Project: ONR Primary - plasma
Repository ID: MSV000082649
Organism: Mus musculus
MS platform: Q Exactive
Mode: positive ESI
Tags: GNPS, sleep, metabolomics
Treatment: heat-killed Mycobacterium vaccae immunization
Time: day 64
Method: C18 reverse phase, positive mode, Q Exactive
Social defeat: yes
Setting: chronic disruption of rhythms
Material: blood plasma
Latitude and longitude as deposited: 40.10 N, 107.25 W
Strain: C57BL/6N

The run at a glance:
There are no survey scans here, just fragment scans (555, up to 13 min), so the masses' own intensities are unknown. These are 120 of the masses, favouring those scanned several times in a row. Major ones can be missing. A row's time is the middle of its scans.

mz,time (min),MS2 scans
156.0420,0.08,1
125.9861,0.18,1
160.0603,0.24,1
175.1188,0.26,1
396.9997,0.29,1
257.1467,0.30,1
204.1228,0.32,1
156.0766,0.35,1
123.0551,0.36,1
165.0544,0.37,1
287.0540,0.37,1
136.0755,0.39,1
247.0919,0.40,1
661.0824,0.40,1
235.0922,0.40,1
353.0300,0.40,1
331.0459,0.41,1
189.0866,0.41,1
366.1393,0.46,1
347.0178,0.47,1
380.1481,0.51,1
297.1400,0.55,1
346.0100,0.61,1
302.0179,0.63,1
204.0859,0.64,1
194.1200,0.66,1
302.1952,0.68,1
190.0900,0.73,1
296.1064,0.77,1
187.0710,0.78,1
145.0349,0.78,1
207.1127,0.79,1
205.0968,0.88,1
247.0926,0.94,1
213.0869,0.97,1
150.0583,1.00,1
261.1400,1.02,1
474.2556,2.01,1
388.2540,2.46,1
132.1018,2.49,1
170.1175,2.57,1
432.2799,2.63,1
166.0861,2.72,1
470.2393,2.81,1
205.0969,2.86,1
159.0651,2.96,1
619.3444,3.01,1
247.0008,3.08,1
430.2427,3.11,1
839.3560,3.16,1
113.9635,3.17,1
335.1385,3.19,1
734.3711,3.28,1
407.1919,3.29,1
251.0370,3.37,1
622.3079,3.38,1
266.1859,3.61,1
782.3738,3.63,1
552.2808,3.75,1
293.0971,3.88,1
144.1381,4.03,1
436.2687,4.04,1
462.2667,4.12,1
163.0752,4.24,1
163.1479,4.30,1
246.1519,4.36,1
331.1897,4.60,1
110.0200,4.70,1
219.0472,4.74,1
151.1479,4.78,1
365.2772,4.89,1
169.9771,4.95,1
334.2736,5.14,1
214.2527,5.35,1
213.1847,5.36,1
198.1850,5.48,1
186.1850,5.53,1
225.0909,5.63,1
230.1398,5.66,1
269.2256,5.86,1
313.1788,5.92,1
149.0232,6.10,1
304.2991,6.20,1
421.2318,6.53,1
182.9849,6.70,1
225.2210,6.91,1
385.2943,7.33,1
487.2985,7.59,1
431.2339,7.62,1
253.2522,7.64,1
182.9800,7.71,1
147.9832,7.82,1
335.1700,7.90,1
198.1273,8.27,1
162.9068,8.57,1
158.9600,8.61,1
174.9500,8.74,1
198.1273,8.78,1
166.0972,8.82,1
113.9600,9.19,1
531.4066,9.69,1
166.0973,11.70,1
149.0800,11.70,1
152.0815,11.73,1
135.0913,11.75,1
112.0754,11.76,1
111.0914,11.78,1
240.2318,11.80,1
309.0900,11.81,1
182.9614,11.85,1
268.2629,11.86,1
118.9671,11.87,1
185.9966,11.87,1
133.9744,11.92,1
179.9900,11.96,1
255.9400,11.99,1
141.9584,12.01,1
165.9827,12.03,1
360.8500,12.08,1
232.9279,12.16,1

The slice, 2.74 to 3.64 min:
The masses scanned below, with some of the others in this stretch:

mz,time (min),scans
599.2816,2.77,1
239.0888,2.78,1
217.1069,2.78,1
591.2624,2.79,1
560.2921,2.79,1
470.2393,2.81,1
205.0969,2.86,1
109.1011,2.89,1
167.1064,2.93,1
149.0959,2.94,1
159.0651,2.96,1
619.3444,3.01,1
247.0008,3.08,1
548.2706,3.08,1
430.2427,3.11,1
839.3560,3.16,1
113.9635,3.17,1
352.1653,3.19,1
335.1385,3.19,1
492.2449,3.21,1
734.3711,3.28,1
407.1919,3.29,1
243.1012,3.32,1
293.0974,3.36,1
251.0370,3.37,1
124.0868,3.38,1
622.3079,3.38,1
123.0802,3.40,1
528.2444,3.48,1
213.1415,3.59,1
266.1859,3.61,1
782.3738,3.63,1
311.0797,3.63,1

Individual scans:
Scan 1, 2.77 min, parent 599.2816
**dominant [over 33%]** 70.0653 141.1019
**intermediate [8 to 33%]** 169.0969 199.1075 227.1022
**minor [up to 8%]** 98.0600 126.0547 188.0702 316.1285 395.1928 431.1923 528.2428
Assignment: Ion C29H39N6O8+, likely [M+H]+ of C29H38N6O8; structure open. (p = 1.00). Class: Polypeptides.
Chance of each structure for C29H38N6O8 [M+H]+: CC(N)C(=O)N1CCCC1C(=O)N1CCCC1C(=O)NC(CCC(=O)O)C(=O)NC(Cc1c[nH]c2ccccc12)C(=O)O (in silico) (0.22) | something else (0.78)
Peak formulas, by exact mass: 70.0653: C4H8N+ | 98.0600: C5H8NO+ | 126.0547: C6H8NO2+ | 141.1019: C7H13N2O+ | 169.0969: C8H13N2O2+ | 188.0702: C11H10NO2+ | 199.1075: C9H15N2O3+ | 227.1022: C10H15N2O4+ | 316.1285: C16H18N3O4+ | 431.1923: C21H27N4O6+

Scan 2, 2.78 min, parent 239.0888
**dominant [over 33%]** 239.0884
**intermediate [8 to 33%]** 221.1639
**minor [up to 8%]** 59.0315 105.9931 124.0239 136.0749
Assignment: Ion formula C10H16NaO5+; adduct and structure open. This ion alone may not settle the call.

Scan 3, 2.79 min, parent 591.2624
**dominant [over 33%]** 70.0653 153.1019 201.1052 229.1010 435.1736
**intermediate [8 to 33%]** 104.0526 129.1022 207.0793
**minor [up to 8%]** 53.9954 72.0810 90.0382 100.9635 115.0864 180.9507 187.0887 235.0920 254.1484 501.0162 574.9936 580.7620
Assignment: Ion C24H43N6O7S2+, likely [M+H]+ of C24H42N6O7S2; structure open. (p = 0.99). Class: Polypeptides.
Chance of each structure for C24H42N6O7S2 [M+H]+: CSCCC(NC(=O)C(CCSC)NC(=O)C1CCCN1C(=O)C(NC(=O)CN)C(C)C)C(=O)NCC(=O)O (in silico) (0.18) | something else (0.82)
Peak formulas, by exact mass: 70.0653: C4H8N+ | 72.0810: C4H10N+ | 104.0526: C4H10NS+ | 115.0864: C5H11N2O+ | 129.1022: C6H13N2O+ | 153.1019: C8H13N2O+ | 201.1052: C9H17N2OS+ | 235.0920: C8H15N2O6+

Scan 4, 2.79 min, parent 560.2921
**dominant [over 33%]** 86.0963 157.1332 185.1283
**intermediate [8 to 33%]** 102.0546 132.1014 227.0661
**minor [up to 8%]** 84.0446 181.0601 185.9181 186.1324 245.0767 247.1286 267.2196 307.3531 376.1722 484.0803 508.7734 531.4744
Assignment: Ion C24H42N5O10+, likely [M+H]+ of C24H41N5O10; structure open. (p = 0.99).
Peak formulas, by exact mass: 84.0446: C4H6NO+ | 86.0963: C5H12N+ | 102.0546: C4H8NO2+ | 132.1014: C6H14NO2+ | 157.1332: C8H17N2O+ | 181.0601: C8H9N2O3+ | 185.1283: C9H17N2O2+ | 227.0661: C9H11N2O5+ | 245.0767: C9H13N2O6+ | 247.1286: C10H19N2O5+

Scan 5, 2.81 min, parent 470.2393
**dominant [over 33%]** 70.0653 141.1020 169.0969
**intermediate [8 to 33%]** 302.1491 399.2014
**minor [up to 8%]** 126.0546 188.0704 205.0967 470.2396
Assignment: Ion C24H32N5O5+, likely [M+H]+ of C24H31N5O5; structure open. (p = 1.00). Class: Polypeptides.
Chance of each structure for C24H31N5O5 [M+H]+: CC(N)C(=O)N1CCCC1C(=O)N1CCCC1C(=O)NC(Cc1c[nH]c2ccccc12)C(=O)O (in silico) (0.21) | something else (0.79)
Peak formulas, by exact mass: 70.0653: C4H8N+ | 141.1020: C7H13N2O+ | 169.0969: C8H13N2O2+ | 302.1491: C16H20N3O3+ | 399.2014: C21H27N4O4+ | 470.2396: C24H32N5O5+ (precursor)

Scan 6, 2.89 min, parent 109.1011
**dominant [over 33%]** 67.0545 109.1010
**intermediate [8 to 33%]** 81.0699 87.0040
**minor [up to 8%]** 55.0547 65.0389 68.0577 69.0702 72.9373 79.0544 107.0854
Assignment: Ion formula C8H13+; adduct and structure open. (p = 1.00).
Peak formulas, by exact mass: 55.0547: C4H7+ | 67.0545: C5H7+ | 69.0702: C5H9+ | 79.0544: C6H7+ | 81.0699: C6H9+ | 109.1010: C8H13+ (precursor)

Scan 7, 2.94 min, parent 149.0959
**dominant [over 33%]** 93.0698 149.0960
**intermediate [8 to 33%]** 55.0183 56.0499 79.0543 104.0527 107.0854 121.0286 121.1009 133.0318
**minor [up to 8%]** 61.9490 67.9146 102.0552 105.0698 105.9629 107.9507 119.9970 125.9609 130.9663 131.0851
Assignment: Ion formula C10H13O+; adduct and structure open. This scan alone may not settle the call. (p = 0.98).
Peak formulas, by exact mass: 55.0183: C3H3O+ | 79.0543: C6H7+ | 93.0698: C7H9+ | 105.0698: C8H9+ | 107.0854: C8H11+ | 121.1009: C9H13+ | 131.0851: C10H11+ | 149.0960: C10H13O+ (precursor)

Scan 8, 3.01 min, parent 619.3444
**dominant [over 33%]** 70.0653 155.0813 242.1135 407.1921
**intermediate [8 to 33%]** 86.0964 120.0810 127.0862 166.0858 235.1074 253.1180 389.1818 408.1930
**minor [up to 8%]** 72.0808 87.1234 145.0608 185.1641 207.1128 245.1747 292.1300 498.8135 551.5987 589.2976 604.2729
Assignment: Ion C30H47N6O8+, likely [M+H]+ of C30H46N6O8; structure open. (p = 0.98).
Peak formulas, by exact mass: 70.0653: C4H8N+ | 86.0964: C5H12N+ | 120.0810: C8H10N+ | 127.0862: C6H11N2O+ | 155.0813: C7H11N2O2+ | 166.0858: C9H12NO2+ | 185.1641: C10H21N2O+ | 207.1128: C11H15N2O2+ | 235.1074: C12H15N2O3+ | 242.1135: C10H16N3O4+ | 253.1180: C12H17N2O4+ | 389.1818: C19H25N4O5+ | 407.1921: C19H27N4O6+

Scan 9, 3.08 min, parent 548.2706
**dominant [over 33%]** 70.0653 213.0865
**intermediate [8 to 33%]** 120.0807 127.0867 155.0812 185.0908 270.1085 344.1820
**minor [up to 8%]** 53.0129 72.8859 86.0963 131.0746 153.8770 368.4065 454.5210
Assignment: Ion C26H38N5O8+, likely [M+H]+ of C26H37N5O8; structure open. (p = 0.98).
Peak formulas, by exact mass: 70.0653: C4H8N+ | 86.0963: C5H12N+ | 120.0807: C8H10N+ | 127.0867: C6H11N2O+ | 155.0812: C7H11N2O2+ | 213.0865: C9H13N2O4+ | 270.1085: C11H16N3O5+ | 344.1820: C15H26N3O6+

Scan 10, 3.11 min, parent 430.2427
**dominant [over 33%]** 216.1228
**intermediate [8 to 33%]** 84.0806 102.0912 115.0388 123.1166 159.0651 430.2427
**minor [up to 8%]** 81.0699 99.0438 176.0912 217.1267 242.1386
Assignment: Ion formula C21H36NO8+; adduct and structure open. (p = 0.99). Class: Carboxylic acids and derivatives.
Peak formulas, by exact mass: 81.0699: C6H9+ | 84.0806: C5H10N+ | 99.0438: C5H7O2+ | 102.0912: C5H12NO+ | 115.0388: C5H7O3+ | 123.1166: C9H15+ | 159.0651: C7H11O4+ | 216.1228: C10H18NO4+ | 242.1386: C12H20NO4+ | 430.2427: C21H36NO8+ (precursor)

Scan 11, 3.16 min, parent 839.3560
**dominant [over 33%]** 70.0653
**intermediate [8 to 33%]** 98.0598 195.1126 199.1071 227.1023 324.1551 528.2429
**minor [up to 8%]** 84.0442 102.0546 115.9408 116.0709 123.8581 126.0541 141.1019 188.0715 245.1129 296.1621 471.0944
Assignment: Small ions: 98.0598 C5H8NO+, 70.0653 C4H8N+. Possible markers: 70.0653 (proline immonium).

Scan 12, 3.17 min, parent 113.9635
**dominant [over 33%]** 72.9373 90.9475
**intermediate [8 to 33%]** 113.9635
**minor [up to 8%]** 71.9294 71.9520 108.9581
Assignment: Likely iron adduct ion: FeC2H4NO+. (p = 0.97)

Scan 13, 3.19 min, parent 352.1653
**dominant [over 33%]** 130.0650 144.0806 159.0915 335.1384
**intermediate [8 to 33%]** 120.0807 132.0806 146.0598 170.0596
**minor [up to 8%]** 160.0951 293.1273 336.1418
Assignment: Neutral formula C20H21N3O3 ([M+H]+); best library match Trp-Phe, SMILES NC(Cc1c[nH]c2ccccc12)C(=O)NC(Cc1ccccc1)C(=O)O. (Organic acids and derivatives / Carboxylic acids and derivatives).
Peak formulas, by exact mass: 120.0807: C8H10N+ phenylalanine immonium | 130.0650: C9H8N+ indolylmethyl (quinolinium) | 132.0806: C9H10N+ | 144.0806: C10H10N+ | 146.0598: C9H8NO+ | 159.0915: C10H11N2+ tryptophan immonium | 170.0596: C11H8NO+ | 293.1273: C18H17N2O2+ | 335.1384: C20H19N2O3+

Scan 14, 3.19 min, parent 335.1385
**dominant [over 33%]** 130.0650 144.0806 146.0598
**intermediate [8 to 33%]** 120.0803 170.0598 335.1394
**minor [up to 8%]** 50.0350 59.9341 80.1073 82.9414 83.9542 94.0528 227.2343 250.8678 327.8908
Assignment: Comes out with scan 13, and the two masses fit one molecule, C20H21N3O3, as [M+H]+ there and [M+H-NH3]+ here. That would make the ion C20H19N2O3+.
Peak formulas, by exact mass: 120.0803: C8H10N+ | 130.0650: C9H8N+ | 144.0806: C10H10N+ | 146.0598: C9H8NO+ | 170.0598: C11H8NO+ | 335.1394: C20H19N2O3+ (precursor)

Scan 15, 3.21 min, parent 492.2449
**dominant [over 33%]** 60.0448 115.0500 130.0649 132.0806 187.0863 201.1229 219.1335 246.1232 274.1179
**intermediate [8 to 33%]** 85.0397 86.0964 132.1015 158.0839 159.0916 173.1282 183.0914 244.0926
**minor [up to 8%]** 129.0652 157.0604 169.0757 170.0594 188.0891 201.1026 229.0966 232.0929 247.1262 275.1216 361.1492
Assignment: Ion C23H34N5O7+, likely [M+H]+ of C23H33N5O7; structure open. (p = 1.00). Class: Polypeptides.
Chance of each structure for C23H33N5O7 [M+H]+: CC(C)CC(NC(=O)C(CO)NC(=O)C(Cc1c[nH]c2ccccc12)NC(=O)C(N)CO)C(=O)O (in silico) (0.11) | CCC(C)C(NC(=O)C(CO)NC(=O)C(Cc1c[nH]c2ccccc12)NC(=O)C(N)CO)C(=O)O (in silico) (0.04) | something else (0.85)
Peak formulas, by exact mass: 60.0448: C2H6NO+ | 85.0397: C3H5N2O+ | 86.0964: C5H12N+ | 115.0500: C4H7N2O2+ | 129.0652: C5H9N2O2+ | 130.0649: C9H8N+ | 132.0806: C9H10N+ | 132.1015: C6H14NO2+ | 157.0604: C6H9N2O3+ | 159.0916: C10H11N2+ | 169.0757: C11H9N2+ | 170.0594: C11H8NO+ | 173.1282: C8H17N2O2+ | 183.0914: C12H11N2+ | 187.0863: C11H11N2O+ | 201.1229: C9H17N2O3+ | 219.1335: C9H19N2O4+ | 229.0966: C13H13N2O2+ | 232.0929: C8H14N3O5+ | 244.0926: C9H14N3O5+ | 246.1232: C13H16N3O2+ | 274.1179: C14H16N3O3+ | 361.1492: C17H21N4O5+

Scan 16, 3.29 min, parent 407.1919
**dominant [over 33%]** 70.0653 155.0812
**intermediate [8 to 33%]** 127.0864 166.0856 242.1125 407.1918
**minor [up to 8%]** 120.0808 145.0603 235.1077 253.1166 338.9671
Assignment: Ion C19H27N4O6+, likely [M+H]+ of C19H26N4O6; structure open. (p = 0.99). Class: Polypeptides.
Chance of each structure for C19H26N4O6 [M+H]+: O=C(CNC(=O)C1CCCN1)NC(CO)C(=O)NC(Cc1ccccc1)C(=O)O (in silico) (0.19) | something else (0.81)
Peak formulas, by exact mass: 70.0653: C4H8N+ | 120.0808: C8H10N+ | 127.0864: C6H11N2O+ | 155.0812: C7H11N2O2+ | 166.0856: C9H12NO2+ | 242.1125: C10H16N3O4+ | 407.1918: C19H27N4O6+ (precursor)

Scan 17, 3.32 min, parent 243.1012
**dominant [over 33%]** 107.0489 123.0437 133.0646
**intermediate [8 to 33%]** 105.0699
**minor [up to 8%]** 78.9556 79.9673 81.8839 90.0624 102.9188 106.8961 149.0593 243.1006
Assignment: [M+H]+ of Equol (C15H14O3); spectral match. Oc1ccc(C2COc3cc(O)ccc3C2)cc1 No standard was run, so an isomer is possible. Belongs to Isoflavonoids.
Peak formulas, by exact mass: 105.0699: C8H9+ | 107.0489: C7H7O+ hydroxybenzyl | 123.0437: C7H7O2+ | 133.0646: C9H9O+ | 149.0593: C9H9O2+ | 243.1006: C15H15O3+ (precursor)

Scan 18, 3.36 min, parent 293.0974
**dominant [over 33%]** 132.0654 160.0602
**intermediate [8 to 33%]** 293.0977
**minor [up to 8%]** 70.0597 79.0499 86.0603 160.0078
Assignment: [M+H]+ of C10H16N2O8: EDTA, O=C(O)CN(CCN(CC(=O)O)CC(=O)O)CC(=O)O, or an isomer much like it. (p = 0.93). Class: Carboxylic acids and derivatives.
Chance of each structure for C10H16N2O8 [M+H]+: EDTA, O=C(O)CN(CCN(CC(=O)O)CC(=O)O)CC(=O)O (0.45) | something else (0.55)
Peak formulas, by exact mass: 86.0603: C4H8NO+ | 132.0654: C5H10NO3+ | 160.0602: C6H10NO4+ | 293.0977: C10H17N2O8+ (precursor)

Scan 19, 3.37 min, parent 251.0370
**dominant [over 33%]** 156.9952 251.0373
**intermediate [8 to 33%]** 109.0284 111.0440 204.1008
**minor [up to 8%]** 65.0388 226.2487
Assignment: [M+H]+ of C12H10O4S, probably Bisphenol S, O=S(=O)(c1ccc(O)cc1)c1ccc(O)cc1. (p = 0.76). Class: Benzene and substituted derivatives.
Chance of each structure for C12H10O4S [M+H]+: Bisphenol S, O=S(=O)(c1ccc(O)cc1)c1ccc(O)cc1 (0.76) | something else (0.24)
Peak formulas, by exact mass: 65.0388: C5H5+ | 109.0284: C6H5O2+ | 111.0440: C6H7O2+ | 156.9952: C6H5O3S+ | 251.0373: C12H11O4S+ (precursor)

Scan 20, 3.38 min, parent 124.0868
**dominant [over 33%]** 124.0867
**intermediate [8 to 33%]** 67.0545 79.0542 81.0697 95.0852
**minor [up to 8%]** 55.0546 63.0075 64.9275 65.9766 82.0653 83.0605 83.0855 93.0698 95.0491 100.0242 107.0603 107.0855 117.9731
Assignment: Ion C6H10N3+, likely [M+H]+ of C6H9N3; structure open.

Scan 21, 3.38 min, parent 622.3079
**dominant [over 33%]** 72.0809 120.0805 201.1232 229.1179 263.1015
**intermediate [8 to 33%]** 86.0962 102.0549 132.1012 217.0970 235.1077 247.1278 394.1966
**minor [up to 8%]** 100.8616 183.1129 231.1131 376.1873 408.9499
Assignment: Ion C29H44N5O10+, likely [M+H]+ of C29H43N5O10; structure open. (p = 1.00).
Peak formulas, by exact mass: 72.0809: C4H10N+ | 86.0962: C5H12N+ | 102.0549: C4H8NO2+ | 120.0805: C8H10N+ | 132.1012: C6H14NO2+ | 183.1129: C9H15N2O2+ | 201.1232: C9H17N2O3+ | 217.0970: C12H13N2O2+ | 229.1179: C10H17N2O4+ | 231.1131: C13H15N2O2+ | 235.1077: C12H15N2O3+ | 247.1278: C10H19N2O5+ | 263.1015: C13H15N2O4+ | 394.1966: C19H28N3O6+

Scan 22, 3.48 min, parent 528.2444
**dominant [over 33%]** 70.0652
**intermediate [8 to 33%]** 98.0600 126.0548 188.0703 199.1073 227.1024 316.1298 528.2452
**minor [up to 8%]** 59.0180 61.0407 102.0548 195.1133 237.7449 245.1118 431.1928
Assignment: Ion C26H34N5O7+, likely [M+H]+ of C26H33N5O7; structure open. (p = 0.99).
Chance of each structure for C26H33N5O7 [M+H]+: O=C(O)CCC(NC(=O)C1CCCN1C(=O)C1CCCN1)C(=O)NC(Cc1c[nH]c2ccccc12)C(=O)O (in silico) (0.19) | something else (0.81)
Peak formulas, by exact mass: 70.0652: C4H8N+ | 98.0600: C5H8NO+ | 102.0548: C4H8NO2+ | 126.0548: C6H8NO2+ | 188.0703: C11H10NO2+ | 195.1133: C10H15N2O2+ | 199.1073: C9H15N2O3+ | 227.1024: C10H15N2O4+ | 431.1928: C21H27N4O6+ | 528.2452: C26H34N5O7+ (precursor)

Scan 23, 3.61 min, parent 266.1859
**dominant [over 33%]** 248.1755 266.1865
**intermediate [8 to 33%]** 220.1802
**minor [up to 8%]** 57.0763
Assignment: Ion formula C14H24N3O2+; adduct and structure open. (p = 0.96).
Chance of each structure for C14H23N3O2 [M+H]+: CCCn1cnc2c1CCC(CCCN)(C(=O)O)C2 (0.23) | something else (0.77)
Peak formulas, by exact mass: 220.1802: C13H22N3+ | 248.1755: C14H22N3O+ | 266.1865: C14H24N3O2+ (precursor)

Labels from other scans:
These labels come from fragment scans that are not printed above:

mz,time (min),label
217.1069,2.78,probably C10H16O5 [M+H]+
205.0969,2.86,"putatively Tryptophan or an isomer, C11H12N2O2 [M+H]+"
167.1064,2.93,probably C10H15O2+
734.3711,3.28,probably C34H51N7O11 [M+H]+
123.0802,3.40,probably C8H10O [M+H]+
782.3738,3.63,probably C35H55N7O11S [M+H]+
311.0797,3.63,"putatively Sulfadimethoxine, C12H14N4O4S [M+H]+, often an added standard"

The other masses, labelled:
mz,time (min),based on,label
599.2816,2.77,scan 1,probably C29H38N6O8 [M+H]+
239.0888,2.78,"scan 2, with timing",probably [M+Na]+ of the molecule that gives 217.1069 (C10H16O5)
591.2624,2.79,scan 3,probably C24H42N6O7S2 [M+H]+
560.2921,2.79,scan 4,probably C24H41N5O10 [M+H]+
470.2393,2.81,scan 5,probably C24H31N5O5 [M+H]+
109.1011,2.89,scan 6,C8H13+
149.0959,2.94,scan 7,probably C10H13O+
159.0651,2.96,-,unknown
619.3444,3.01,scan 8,probably C30H46N6O8 [M+H]+
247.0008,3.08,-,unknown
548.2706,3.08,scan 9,probably C26H37N5O8 [M+H]+
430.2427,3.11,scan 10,C21H36NO8+
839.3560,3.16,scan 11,unknown
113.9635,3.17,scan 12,probably an iron adduct ion
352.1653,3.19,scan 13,"putatively Trp-Phe, C20H21N3O3 [M+H]+"
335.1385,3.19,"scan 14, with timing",probably [M+H-NH3]+ of the molecule that gives 352.1653 (putatively Trp-Phe)
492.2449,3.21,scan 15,probably C23H33N5O7 [M+H]+
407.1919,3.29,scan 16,probably C19H26N4O6 [M+H]+
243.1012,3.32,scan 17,"putatively Equol, C15H14O3 [M+H]+"
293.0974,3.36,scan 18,"EDTA or an isomer, C10H16N2O8 [M+H]+, usually a lab contaminant"
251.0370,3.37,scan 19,"likely Bisphenol S, C12H10O4S [M+H]+, usually a lab contaminant"
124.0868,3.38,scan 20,probably C6H9N3 [M+H]+
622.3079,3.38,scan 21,probably C29H43N5O10 [M+H]+
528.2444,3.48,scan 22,probably C26H33N5O7 [M+H]+
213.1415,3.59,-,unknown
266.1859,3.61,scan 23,C14H24N3O2+

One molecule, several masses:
- At 2.78 min, 2 masses probably come from one molecule, C10H16O5: 217.1069 [M+H]+ and 239.0888 [M+Na]+.
- At 3.19 min, 2 masses probably come from one molecule, putatively Trp-Phe (C20H21N3O3): 352.1653 [M+H]+ and 335.1385 [M+H-NH3]+.